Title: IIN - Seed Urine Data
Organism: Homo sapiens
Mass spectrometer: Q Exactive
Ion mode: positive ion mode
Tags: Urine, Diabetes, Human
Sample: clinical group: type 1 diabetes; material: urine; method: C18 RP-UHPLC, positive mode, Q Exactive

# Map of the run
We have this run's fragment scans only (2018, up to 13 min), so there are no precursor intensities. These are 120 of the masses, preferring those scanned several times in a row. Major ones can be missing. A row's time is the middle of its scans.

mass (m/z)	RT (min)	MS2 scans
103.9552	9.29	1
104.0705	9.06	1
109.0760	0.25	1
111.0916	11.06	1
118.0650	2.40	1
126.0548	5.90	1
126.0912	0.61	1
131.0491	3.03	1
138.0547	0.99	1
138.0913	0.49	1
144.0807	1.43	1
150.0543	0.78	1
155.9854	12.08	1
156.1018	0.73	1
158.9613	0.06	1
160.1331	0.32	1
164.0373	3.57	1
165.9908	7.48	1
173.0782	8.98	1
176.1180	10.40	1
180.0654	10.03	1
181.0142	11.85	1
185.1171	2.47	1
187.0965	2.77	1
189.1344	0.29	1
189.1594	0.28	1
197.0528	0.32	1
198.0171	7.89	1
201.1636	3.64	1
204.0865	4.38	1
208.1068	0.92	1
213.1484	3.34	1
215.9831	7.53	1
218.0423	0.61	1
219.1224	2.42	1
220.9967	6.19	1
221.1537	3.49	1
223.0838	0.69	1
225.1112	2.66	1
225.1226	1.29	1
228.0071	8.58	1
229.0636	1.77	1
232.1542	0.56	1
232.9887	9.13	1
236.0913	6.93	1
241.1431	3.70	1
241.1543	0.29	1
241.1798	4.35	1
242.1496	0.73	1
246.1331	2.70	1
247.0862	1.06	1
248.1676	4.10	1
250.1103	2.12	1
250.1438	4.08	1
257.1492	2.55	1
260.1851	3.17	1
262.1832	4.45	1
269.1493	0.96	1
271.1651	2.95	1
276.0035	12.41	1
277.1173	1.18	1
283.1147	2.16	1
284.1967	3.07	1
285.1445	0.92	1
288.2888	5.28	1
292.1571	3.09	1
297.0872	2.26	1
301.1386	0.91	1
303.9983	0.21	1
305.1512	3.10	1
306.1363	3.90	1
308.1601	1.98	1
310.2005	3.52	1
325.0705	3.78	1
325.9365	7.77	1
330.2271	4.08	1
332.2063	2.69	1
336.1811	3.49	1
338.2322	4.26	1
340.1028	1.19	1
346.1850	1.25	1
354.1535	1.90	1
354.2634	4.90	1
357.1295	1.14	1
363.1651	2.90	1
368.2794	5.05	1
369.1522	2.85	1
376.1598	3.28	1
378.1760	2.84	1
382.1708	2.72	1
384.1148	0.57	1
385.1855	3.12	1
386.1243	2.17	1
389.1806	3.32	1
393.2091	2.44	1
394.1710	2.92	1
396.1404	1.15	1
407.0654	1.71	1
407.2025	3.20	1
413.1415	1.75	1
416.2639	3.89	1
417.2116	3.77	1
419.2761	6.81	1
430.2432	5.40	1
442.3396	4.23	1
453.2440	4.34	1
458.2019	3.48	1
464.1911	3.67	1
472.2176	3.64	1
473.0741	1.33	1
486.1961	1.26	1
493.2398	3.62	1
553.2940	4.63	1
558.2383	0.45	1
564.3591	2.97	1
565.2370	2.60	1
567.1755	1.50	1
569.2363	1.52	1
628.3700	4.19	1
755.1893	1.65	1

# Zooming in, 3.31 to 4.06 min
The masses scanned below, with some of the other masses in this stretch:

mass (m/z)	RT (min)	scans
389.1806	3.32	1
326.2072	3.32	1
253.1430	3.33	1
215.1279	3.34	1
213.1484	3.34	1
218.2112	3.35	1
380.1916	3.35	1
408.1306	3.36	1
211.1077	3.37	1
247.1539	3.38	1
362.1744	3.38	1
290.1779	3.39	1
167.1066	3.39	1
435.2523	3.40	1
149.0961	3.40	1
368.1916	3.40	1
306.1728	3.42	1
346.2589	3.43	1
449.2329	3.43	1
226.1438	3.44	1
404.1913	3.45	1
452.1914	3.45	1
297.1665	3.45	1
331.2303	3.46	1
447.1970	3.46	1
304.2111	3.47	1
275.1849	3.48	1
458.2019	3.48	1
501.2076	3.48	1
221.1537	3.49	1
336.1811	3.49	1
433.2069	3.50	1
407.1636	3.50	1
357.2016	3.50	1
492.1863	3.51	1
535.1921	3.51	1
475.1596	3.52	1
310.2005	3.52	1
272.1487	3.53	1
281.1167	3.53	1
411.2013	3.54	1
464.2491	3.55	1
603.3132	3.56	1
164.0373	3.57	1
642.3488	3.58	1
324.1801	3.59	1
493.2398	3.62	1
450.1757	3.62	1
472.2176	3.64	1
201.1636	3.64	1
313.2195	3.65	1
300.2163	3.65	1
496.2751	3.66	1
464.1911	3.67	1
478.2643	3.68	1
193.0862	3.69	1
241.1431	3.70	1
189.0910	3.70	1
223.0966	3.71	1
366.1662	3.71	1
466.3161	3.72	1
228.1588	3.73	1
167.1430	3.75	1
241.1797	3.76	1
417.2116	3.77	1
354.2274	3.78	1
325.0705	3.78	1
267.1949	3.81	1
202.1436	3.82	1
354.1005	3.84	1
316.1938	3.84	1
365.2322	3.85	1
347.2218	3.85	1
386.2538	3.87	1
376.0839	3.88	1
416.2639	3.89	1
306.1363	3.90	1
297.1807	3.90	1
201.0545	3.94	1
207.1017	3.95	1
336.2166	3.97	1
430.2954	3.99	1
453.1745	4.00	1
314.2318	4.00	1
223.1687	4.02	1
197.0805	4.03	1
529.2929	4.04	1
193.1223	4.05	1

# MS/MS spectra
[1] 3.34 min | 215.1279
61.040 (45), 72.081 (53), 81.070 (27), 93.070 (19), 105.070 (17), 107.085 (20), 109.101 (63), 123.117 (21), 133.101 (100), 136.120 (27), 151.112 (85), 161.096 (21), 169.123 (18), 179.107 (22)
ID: Likely formula C11H18O4 ([M+H]+, ion C11H19O4+). (p = 0.79).
Fragment ions:
81.070 C6H9+
93.070 C7H9+
105.070 C8H9+
107.085 C8H11+
109.101 C8H13+
123.117 C9H15+
133.101 C10H13+
151.112 C10H15O+
161.096 C11H13O+
169.123 C10H17O2+
179.107 C11H15O2+

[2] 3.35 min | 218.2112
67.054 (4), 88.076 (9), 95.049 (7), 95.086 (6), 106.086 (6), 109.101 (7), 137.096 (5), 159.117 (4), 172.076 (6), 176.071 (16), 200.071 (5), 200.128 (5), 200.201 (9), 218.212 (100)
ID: Best ion formula, uncertain: C12H28NO2+.

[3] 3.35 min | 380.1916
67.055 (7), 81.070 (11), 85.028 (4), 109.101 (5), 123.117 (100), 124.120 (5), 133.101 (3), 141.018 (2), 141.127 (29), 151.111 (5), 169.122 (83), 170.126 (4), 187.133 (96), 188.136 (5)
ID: Likely formula C16H26O9 ([M+NH4]+, ion C16H30NO9+). (p = 0.88).
Fragment ions:
67.055 C5H7+
81.070 C6H9+
85.028 C4H5O2+
109.101 C8H13+
123.117 C9H15+
141.127 C9H17O+
151.111 C10H15O+
169.122 C10H17O2+
187.133 C10H19O3+

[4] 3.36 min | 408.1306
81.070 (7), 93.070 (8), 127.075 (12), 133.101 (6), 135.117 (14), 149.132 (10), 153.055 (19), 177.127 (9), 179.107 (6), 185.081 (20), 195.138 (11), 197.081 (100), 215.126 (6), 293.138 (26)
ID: Best ion formula, uncertain: C16H26NO9S+. (p = 0.56).
Structure candidates for C16H22O9S [M+NH4]+, most likely first:
COc1c(O)c(C)c(CC=C(C)CCC(=O)O)c(OS(=O)(=O)O)c1OC (11%)
other (89%)
Fragment ions:
81.070 C6H9+
93.070 C7H9+
127.075 C7H11O2+
133.101 C10H13+
135.117 C10H15+
149.132 C11H17+
153.055 C8H9O3+
177.127 C12H17O+
179.107 C11H15O2+
185.081 C9H13O4+
195.138 C12H19O2+
197.081 C10H13O4+

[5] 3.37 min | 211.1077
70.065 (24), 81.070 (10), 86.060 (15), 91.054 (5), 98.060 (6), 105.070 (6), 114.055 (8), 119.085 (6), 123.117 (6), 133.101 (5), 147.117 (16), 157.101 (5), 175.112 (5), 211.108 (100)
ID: Tentatively Cyclic-Pro-hyp, O=C1C2CC(O)CN2C(=O)C2CCCN12 or a related isomer (C10H14N2O3, [M+H]+). (p = 0.50). Likely class: Carboxylic acids and derivatives.
Structure candidates for C10H14N2O3 [M+H]+, most likely first:
Cyclic-Pro-hyp, O=C1C2CC(O)CN2C(=O)C2CCCN12 (43%)
other (57%)
Fragment ions:
70.065 C4H8N+
81.070 C6H9+
86.060 C4H8NO+
91.054 C7H7+
98.060 C5H8NO+
105.070 C8H9+
114.055 C5H8NO2+
119.085 C9H11+
123.117 C9H15+
211.108 precursor

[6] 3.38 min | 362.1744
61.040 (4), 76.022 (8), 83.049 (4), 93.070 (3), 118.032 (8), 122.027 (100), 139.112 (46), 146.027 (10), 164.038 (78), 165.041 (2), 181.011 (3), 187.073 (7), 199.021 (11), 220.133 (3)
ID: Fragments with one fitting formula: 139.112 C9H15O+. Formula candidates: C15H28N3O5S+, score 0.46.

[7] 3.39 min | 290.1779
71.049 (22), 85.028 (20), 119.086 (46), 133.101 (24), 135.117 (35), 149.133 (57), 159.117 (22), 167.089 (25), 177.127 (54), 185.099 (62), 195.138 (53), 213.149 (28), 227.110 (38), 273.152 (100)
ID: Best ion formula, uncertain: C14H28NO3S+. (p = 0.77).
Fragment ions:
71.049 C4H7O+
85.028 C4H5O2+
119.086 C9H11+
133.101 C10H13+
135.117 C10H15+
149.133 C11H17+
159.117 C12H15+
177.127 C12H17O+
185.099 C10H17OS+
195.138 C12H19O2+
213.149 C12H21O3+
227.110 C12H19O2S+
273.152 C14H25O3S+

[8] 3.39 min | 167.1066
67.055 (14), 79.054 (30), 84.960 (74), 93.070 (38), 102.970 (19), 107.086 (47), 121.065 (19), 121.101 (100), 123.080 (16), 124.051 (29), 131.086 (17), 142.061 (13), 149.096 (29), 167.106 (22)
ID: Precursor loses H2O to 149.096, CH2O2 to 121.101, C2H6O to 121.065, C2H4O2 to 107.086. Fragments with one fitting formula: 149.096 C10H13O+, 124.051 C5H6N3O+, 123.080 C8H11O+, 121.101 C9H13+, 121.065 C8H9O+, 107.086 C8H11+, 93.070 C7H9+, 79.054 C6H7+, 67.055 C5H7+.

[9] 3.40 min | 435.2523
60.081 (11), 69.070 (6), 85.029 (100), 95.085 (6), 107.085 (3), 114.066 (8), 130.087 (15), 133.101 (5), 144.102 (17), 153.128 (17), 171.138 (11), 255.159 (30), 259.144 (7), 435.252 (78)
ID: Fragments with one fitting formula: 153.128 C10H17O+, 144.102 C7H14NO2+, 133.101 C10H13+, 130.087 C6H12NO2+, 114.066 C4H8N3O+, 95.085 C7H11+, 85.029 C4H5O2+, 69.070 C5H9+, 60.081 C3H10N+. Commonly read as 85.029 (the acylcarnitine marker), though other structures fit.

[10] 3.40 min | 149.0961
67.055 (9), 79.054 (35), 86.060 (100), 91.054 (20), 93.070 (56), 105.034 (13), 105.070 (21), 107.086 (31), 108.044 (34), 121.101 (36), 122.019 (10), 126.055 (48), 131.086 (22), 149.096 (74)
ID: Ion formula C10H13O+; adduct and structure open. (p = 1.00).
Fragment ions:
67.055 C5H7+
79.054 C6H7+
91.054 C7H7+
93.070 C7H9+
105.034 C7H5O+
105.070 C8H9+
107.086 C8H11+
121.101 C9H13+
131.086 C10H11+
149.096 precursor

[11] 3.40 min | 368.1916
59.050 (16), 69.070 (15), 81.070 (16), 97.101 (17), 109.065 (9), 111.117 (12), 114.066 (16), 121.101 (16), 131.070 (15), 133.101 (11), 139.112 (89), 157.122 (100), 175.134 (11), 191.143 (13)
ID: Likely formula C15H26O9 ([M+NH4]+, ion C15H30NO9+). A better scan would help confirm this. (p = 0.91).
Fragment ions:
59.050 C3H7O+
69.070 C5H9+
81.070 C6H9+
97.101 C7H13+
109.065 C7H9O+
111.117 C8H15+
121.101 C9H13+
131.070 C6H11O3+
133.101 C10H13+
139.112 C9H15O+
157.122 C9H17O2+
175.134 C9H19O3+
191.143 C13H19O+

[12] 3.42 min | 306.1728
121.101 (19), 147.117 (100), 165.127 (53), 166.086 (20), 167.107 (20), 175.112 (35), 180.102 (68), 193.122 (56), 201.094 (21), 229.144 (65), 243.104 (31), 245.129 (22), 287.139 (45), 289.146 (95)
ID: Precursor loses NH3 to 289.146. Formula candidates: C14H28NO4S+, score 0.85. If C14H28NO4S+: peaks explained: 289.146 C14H25O4S+, 243.104 C12H19O3S+, 229.144 C12H21O4+, 201.094 C10H17O2S+, 193.122 C12H17O2+, 175.112 C12H15O+, 167.107 C10H15O2+, 166.086 C9H12NO2+, 165.127 C11H17O+, 147.117 C11H15+, 121.101 C9H13+.

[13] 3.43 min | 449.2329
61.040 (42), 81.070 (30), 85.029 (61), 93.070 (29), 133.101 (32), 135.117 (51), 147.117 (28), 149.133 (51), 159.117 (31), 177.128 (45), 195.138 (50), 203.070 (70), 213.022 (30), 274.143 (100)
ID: Best ion formula, uncertain: C20H37N2O7S+. A better scan would help confirm this. (p = 0.57).
Fragment ions:
81.070 C6H9+
85.029 C4H5O2+
93.070 C7H9+
133.101 C10H13+
135.117 C10H15+
147.117 C11H15+
149.133 C11H17+
159.117 C12H15+
177.128 C12H17O+
195.138 C12H19O2+
203.070 C12H11O3+
213.022 C9H9O4S+

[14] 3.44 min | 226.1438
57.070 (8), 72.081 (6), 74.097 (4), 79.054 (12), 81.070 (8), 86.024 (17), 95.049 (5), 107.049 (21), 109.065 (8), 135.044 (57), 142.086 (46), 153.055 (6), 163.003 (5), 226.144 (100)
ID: Ion formula C12H20NO3+; adduct and structure open. (p = 0.99).
Fragment ions:
57.070 C4H9+
72.081 C4H10N+
74.097 C4H12N+
79.054 C6H7+
81.070 C6H9+
86.024 C3H4NO2+
95.049 C6H7O+
107.049 C7H7O+
109.065 C7H9O+
142.086 C7H12NO2+
153.055 C8H9O3+
226.144 precursor

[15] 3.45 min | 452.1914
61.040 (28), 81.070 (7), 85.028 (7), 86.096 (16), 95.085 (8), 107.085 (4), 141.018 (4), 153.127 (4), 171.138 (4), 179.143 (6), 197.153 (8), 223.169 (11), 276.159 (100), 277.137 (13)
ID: Likely formula C22H29NO9 ([M+H]+, ion C22H30NO9+). (p = 0.79).
Fragment ions:
81.070 C6H9+
85.028 C4H5O2+
86.096 C5H12N+
95.085 C7H11+
141.018 C6H5O4+
153.127 C10H17O+
171.138 C10H19O2+
179.143 C12H19O+
197.153 C12H21O2+
223.169 C14H23O2+
276.159 C16H22NO3+

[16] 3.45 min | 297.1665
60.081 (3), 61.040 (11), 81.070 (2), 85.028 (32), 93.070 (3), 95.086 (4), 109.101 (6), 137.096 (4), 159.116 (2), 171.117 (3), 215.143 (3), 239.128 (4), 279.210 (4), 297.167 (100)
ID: Likely formula C14H26O5 ([M+Na]+, ion C14H26NaO5+). Another ion of the same compound would help confirm this. (p = 0.92).
Fragment ions:
81.070 C6H9+
85.028 C4H5O2+
93.070 C7H9+
95.086 C7H11+
109.101 C8H13+
137.096 C9H13O+
159.116 C12H15+
171.117 C13H15+
297.167 precursor

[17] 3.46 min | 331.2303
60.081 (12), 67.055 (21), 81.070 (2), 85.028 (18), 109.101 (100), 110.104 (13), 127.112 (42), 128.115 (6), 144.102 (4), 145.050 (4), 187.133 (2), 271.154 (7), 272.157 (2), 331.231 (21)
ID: Tentatively the lipid CAR 10:1;O (C17H31NO5, [M+H]+). What was isolated is the M+1 isotope of that ion. (p = 0.61)

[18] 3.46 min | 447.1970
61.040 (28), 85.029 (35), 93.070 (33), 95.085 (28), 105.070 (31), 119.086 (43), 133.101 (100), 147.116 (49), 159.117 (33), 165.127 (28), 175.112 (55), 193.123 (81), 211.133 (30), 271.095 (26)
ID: Formula candidates: C19H31N2O10+, score 0.70. If C19H31N2O10+: assigned product ions: 271.095 C16H15O4+, 211.133 C12H19O3+, 193.123 C12H17O2+, 175.112 C12H15O+, 165.127 C11H17O+, 159.117 C12H15+, 147.116 C11H15+, 133.101 C10H13+, 119.086 C9H11+, 105.070 C8H9+, 95.085 C7H11+, 93.070 C7H9+, 85.029 C4H5O2+.

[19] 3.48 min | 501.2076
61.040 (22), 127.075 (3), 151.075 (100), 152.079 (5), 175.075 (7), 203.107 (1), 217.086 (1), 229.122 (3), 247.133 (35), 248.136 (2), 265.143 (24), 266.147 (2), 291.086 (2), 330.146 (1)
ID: Formula candidates: C22H33N2O11+, score 0.56. If C22H33N2O11+: fragment formulas: 265.143 C15H21O4+, 247.133 C15H19O3+, 175.075 C11H11O2+, 151.075 C9H11O2+.

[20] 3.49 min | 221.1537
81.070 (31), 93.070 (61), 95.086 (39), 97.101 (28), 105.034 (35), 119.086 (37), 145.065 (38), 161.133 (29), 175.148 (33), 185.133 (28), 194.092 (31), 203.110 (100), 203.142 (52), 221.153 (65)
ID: Ion formula C14H21O2+; adduct and structure open. (p = 1.00).
Fragment ions:
81.070 C6H9+
93.070 C7H9+
95.086 C7H11+
97.101 C7H13+
105.034 C7H5O+
119.086 C9H11+
161.133 C12H17+
175.148 C13H19+
185.133 C14H17+
203.142 C14H19O+
221.153 precursor

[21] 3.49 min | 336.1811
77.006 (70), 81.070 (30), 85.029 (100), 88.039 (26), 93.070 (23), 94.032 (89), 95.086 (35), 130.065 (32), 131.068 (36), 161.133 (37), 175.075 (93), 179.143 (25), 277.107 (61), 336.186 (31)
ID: Precursor loses C3H9N to 277.107. Fragments with one fitting formula: 161.133 C12H17+, 130.065 C9H8N+, 95.086 C7H11+, 93.070 C7H9+, 88.039 C3H6NO2+, 85.029 C4H5O2+, 81.070 C6H9+. Commonly read as 130.065 (indole methylene), though other structures fit.

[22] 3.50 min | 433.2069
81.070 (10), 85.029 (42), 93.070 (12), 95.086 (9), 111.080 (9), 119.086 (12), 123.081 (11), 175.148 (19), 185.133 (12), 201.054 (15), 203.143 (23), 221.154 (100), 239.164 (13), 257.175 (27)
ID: Likely formula C20H32O10 ([M+H]+, ion C20H33O10+). (p = 0.91).
Fragment ions:
81.070 C6H9+
85.029 C4H5O2+
93.070 C7H9+
95.086 C7H11+
111.080 C7H11O+
119.086 C9H11+
123.081 C8H11O+
175.148 C13H19+
185.133 C14H17+
201.054 C12H9O3+
203.143 C14H19O+
221.154 C14H21O2+
239.164 C14H23O3+
257.175 C14H25O4+

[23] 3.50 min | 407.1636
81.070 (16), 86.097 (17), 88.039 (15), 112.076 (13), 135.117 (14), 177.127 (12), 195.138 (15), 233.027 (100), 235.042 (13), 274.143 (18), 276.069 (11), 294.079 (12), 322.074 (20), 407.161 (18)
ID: Likely formula C20H26N2O5S ([M+H]+, ion C20H27N2O5S+). (p = 0.88). Likely class: Carboxylic acids and derivatives. A better scan would help confirm this.
Fragment ions:
81.070 C6H9+
86.097 C5H12N+
88.039 C3H6NO2+
112.076 C6H10NO+
135.117 C10H15+
177.127 C12H17O+
195.138 C12H19O2+
233.027 C12H9O3S+
235.042 C12H11O3S+
274.143 C16H20NO3+
276.069 C14H14NO3S+
294.079 C14H16NO4S+
322.074 C15H16NO5S+
407.161 precursor

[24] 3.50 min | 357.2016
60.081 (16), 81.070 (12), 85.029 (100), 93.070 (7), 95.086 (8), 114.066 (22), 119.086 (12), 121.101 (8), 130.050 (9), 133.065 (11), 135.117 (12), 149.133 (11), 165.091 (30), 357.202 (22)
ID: Best ion formula, uncertain: C17H29N2O6+. The call may need more than this one scan. (p = 0.62).
Fragment ions:
60.081 C3H10N+
81.070 C6H9+
85.029 C4H5O2+
93.070 C7H9+
95.086 C7H11+
119.086 C9H11+
121.101 C9H13+
130.050 C5H8NO3+
133.065 C9H9O+
135.117 C10H15+
149.133 C11H17+
165.091 C10H13O2+
357.202 precursor

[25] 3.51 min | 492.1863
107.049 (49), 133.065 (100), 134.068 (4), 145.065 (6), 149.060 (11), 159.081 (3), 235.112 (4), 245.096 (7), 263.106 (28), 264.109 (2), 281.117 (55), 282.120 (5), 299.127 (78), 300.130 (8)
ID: Tentatively Enterolactone 3''-glucuronide, O=C1OCC(Cc2cccc(OC3OC(C(=O)O)C(O)C(O)C3O)c2)C1Cc1cccc(O)c1 or a related isomer (C24H26O10, [M+NH4]+). (p = 0.52). Likely class: Lignan glycosides.
Structure candidates for C24H26O10 [M+NH4]+, most likely first:
Enterolactone 3''-glucuronide, O=C1OCC(Cc2cccc(OC3OC(C(=O)O)C(O)C(O)C3O)c2)C1Cc1cccc(O)c1 (26%)
Enterolactone 3'-glucuronide, O=C1OCC(Cc2cccc(O)c2)C1Cc1cccc(OC2OC(C(=O)O)C(O)C(O)C2O)c1 (24%)
other (50%)
Fragment ions:
107.049 C7H7O+
133.065 C9H9O+
145.065 C10H9O+
149.060 C9H9O2+
245.096 C18H13O+
263.106 C18H15O2+
281.117 C18H17O3+
299.127 C18H19O4+

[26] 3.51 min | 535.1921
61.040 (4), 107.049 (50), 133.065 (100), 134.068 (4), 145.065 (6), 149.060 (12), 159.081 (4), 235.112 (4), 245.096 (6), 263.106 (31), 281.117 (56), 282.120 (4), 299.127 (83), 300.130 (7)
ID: Tentatively N-phenylacetyl-methionine, CSCCC(NC(=O)Cc1ccccc1)C(=O)O (C13H17NO3S, [2M+H]+). Another ion of the same compound would help confirm this. (p = 0.65).
Fragment ions:
107.049 C7H7O+
133.065 C9H9O+
145.065 C10H9O+
149.060 C9H9O2+

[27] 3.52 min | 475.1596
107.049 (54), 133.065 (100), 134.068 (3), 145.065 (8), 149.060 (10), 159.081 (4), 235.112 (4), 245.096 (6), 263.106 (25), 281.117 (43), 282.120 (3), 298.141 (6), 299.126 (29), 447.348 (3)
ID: Appears at about the same time as scan 25, and the two masses fit one molecule, C24H26O10, as [M+NH4]+ there and [M+H]+ here. That would make the ion C24H27O10+.
Structure candidates for C24H26O10 [M+H]+, most likely first:
Enterolactone 3''-glucuronide, O=C1OCC(Cc2cccc(OC3OC(C(=O)O)C(O)C(O)C3O)c2)C1Cc1cccc(O)c1 (36%)
Enterolactone 3'-glucuronide, O=C1OCC(Cc2cccc(O)c2)C1Cc1cccc(OC2OC(C(=O)O)C(O)C(O)C2O)c1 (32%)
other (32%)
Fragment ions:
107.049 C7H7O+
133.065 C9H9O+
145.065 C10H9O+
149.060 C9H9O2+
159.081 C11H11O+
245.096 C18H13O+
263.106 C18H15O2+
281.117 C18H17O3+
299.126 C18H19O4+

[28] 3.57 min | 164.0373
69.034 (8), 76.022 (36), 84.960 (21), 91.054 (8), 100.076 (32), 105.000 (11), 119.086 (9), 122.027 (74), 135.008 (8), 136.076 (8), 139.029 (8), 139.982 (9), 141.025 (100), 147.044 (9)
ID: Likely formula C5H9NO3S ([M+H]+, ion C5H10NO3S+). (p = 0.94). Likely class: Carboxylic acids and derivatives.
Structure candidates for C5H9NO3S [M+H]+, most likely first:
N-acetyl-l-cysteine, CC(=O)NC(CS)C(=O)O (13%)
other (87%)
Fragment ions:
69.034 C4H5O+
76.022 C2H6NS+
100.076 C5H10NO+
105.000 C3H5O2S+
122.027 C3H8NO2S+

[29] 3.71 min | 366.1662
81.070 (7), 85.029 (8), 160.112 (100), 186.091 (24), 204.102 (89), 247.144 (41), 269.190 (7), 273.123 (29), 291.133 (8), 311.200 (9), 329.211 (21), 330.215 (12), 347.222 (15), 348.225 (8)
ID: Fragments with one fitting formula: 160.112 C11H14N+, 85.029 C4H5O2+, 81.070 C6H9+. Formula candidates: C17H24N3O6+, score 0.18.

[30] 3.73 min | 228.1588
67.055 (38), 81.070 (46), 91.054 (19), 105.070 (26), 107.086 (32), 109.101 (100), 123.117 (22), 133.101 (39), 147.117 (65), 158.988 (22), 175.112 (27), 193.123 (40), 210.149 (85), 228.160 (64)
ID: Ion formula C12H22NO3+; adduct and structure open. (p = 1.00).
Fragment ions:
67.055 C5H7+
81.070 C6H9+
91.054 C7H7+
105.070 C8H9+
107.086 C8H11+
109.101 C8H13+
123.117 C9H15+
133.101 C10H13+
147.117 C11H15+
175.112 C12H15O+
193.123 C12H17O2+
210.149 C12H20NO2+
228.160 precursor

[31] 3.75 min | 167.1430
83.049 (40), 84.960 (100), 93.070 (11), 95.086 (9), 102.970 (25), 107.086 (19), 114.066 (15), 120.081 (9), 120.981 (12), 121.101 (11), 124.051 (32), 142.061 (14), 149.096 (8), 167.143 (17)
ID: Best ion formula, uncertain: C11H19O+. May be an in-source fragment.

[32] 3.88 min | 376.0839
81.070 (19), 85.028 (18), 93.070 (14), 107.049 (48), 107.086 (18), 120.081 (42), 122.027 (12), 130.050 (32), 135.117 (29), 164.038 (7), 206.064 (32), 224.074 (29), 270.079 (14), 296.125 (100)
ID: Fragments with one fitting formula: 135.117 C10H15+, 130.050 C5H8NO3+, 120.081 C8H10N+, 107.086 C8H11+, 107.049 C7H7O+, 93.070 C7H9+, 85.028 C4H5O2+, 81.070 C6H9+. Commonly read as 120.081 (phenylalanine immonium), though other structures fit.

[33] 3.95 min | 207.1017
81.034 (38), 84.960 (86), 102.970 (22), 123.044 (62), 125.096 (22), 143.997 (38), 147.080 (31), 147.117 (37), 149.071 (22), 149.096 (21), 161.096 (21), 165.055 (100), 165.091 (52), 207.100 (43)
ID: Likely formula C12H14O3 ([M+H]+, ion C12H15O3+). (p = 0.86).
Fragment ions:
81.034 C5H5O+
123.044 C7H7O2+
125.096 C8H13O+
147.080 C10H11O+
149.096 C10H13O+
161.096 C11H13O+
165.055 C9H9O3+
165.091 C10H13O2+
207.100 precursor

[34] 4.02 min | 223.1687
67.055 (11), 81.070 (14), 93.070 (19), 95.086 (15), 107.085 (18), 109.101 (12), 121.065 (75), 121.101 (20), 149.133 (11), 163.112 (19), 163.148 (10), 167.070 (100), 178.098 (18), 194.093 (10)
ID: Likely formula C14H22O2 ([M+H]+, ion C14H23O2+). (p = 0.84).
Fragment ions:
67.055 C5H7+
81.070 C6H9+
93.070 C7H9+
95.086 C7H11+
107.085 C8H11+
109.101 C8H13+
121.065 C8H9O+
121.101 C9H13+
149.133 C11H17+
163.112 C11H15O+
163.148 C12H19+

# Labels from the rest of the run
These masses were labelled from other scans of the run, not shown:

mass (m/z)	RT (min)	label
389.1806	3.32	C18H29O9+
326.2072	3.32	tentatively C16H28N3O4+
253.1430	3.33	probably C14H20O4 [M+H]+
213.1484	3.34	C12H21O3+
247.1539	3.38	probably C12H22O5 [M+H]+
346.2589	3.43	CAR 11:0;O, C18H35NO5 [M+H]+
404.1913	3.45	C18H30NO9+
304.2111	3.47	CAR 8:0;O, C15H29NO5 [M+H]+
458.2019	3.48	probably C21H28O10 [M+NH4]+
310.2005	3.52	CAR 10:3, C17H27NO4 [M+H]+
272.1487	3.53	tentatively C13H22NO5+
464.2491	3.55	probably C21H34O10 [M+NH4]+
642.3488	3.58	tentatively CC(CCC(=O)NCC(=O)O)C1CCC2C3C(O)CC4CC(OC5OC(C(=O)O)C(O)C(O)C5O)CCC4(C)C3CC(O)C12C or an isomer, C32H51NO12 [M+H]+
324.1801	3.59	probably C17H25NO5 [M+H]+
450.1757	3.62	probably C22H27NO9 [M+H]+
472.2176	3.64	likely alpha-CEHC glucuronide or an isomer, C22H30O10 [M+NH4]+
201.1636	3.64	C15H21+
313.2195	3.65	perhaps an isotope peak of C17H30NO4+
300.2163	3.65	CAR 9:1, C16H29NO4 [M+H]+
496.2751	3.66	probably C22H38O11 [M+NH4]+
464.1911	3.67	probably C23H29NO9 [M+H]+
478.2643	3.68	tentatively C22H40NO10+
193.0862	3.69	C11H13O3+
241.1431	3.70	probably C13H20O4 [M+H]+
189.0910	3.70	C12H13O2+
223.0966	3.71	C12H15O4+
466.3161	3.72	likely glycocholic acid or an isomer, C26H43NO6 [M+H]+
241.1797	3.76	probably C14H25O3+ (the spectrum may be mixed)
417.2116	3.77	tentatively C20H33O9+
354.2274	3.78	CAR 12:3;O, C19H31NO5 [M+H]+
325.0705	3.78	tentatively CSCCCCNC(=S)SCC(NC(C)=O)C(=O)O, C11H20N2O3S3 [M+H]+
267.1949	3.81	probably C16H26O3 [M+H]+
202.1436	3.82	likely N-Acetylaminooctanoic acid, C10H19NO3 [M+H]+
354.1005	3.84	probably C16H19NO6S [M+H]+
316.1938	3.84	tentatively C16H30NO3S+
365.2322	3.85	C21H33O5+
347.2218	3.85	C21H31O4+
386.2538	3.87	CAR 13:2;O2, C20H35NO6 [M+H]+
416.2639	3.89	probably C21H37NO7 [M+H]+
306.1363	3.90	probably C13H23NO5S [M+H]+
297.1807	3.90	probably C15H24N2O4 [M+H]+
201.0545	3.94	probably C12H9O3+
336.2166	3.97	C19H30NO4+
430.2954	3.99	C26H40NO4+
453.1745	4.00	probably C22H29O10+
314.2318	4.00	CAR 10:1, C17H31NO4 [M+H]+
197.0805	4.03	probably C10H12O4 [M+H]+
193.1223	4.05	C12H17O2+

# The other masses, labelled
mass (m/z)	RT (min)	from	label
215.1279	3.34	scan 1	probably C11H18O4 [M+H]+
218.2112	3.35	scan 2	tentatively C12H28NO2+
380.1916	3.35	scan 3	probably C16H26O9 [M+NH4]+
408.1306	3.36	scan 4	tentatively C16H26NO9S+
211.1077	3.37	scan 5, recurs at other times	tentatively Cyclic-Pro-hyp or an isomer, C10H14N2O3 [M+H]+ (perhaps background, or a peak's tail)
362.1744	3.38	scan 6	unlabelled
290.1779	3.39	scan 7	tentatively C14H28NO3S+
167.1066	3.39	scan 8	unlabelled
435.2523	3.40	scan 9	unlabelled
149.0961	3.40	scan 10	C10H13O+
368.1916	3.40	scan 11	probably C15H26O9 [M+NH4]+
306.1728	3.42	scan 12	unlabelled
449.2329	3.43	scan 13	tentatively C20H37N2O7S+
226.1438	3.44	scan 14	C12H20NO3+
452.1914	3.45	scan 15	probably C22H29NO9 [M+H]+
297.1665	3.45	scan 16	probably C14H26O5 [M+Na]+
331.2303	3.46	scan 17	perhaps an isotope peak of C17H32NO5+
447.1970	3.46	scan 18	unlabelled
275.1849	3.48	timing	probably [M+H]+ of the molecule that gives 297.1665 (C14H26O5)
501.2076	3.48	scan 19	unlabelled
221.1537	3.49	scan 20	C14H21O2+
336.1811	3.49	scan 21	unlabelled
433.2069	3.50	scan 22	probably C20H32O10 [M+H]+
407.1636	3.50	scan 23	probably C20H26N2O5S [M+H]+
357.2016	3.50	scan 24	tentatively C17H29N2O6+
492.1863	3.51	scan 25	tentatively Enterolactone 3''-glucuronide or an isomer, C24H26O10 [M+NH4]+
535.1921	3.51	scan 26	tentatively N-phenylacetyl-methionine, C13H17NO3S [2M+H]+
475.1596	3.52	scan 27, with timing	probably [M+H]+ of the molecule that gives 492.1863 (tentatively Enterolactone 3''-glucuronide or an isomer)
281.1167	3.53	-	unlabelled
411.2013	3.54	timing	probably [M+H-2H2O]+ of the molecule that gives 464.2491 (C21H34O10)
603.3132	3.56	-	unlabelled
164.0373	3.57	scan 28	probably C5H9NO3S [M+H]+
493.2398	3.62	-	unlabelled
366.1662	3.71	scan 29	unlabelled
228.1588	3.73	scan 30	C12H22NO3+
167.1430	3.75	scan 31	tentatively C11H19O+
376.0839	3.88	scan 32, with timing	probably [M+Na]+ of the molecule that gives 354.1005 (C16H19NO6S)
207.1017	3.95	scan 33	probably C12H14O3 [M+H]+
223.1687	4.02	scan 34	probably C14H22O2 [M+H]+
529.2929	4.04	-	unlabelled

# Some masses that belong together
- At 3.45 min, 2 masses probably come from one molecule, C14H26O5: 297.1665 [M+Na]+ and 275.1849 [M+H]+.
- At 3.51 min, 2 masses probably come from one molecule, tentatively Enterolactone 3''-glucuronide or an isomer (C24H26O10): 492.1863 [M+NH4]+ and 475.1596 [M+H]+.
- At 3.55 min, 2 masses probably come from one molecule, C21H34O10: 464.2491 [M+NH4]+ and 411.2013 [M+H-2H2O]+.
- At 3.84 min, 2 masses probably come from one molecule, C16H19NO6S: 354.1005 [M+H]+ and 376.0839 [M+Na]+.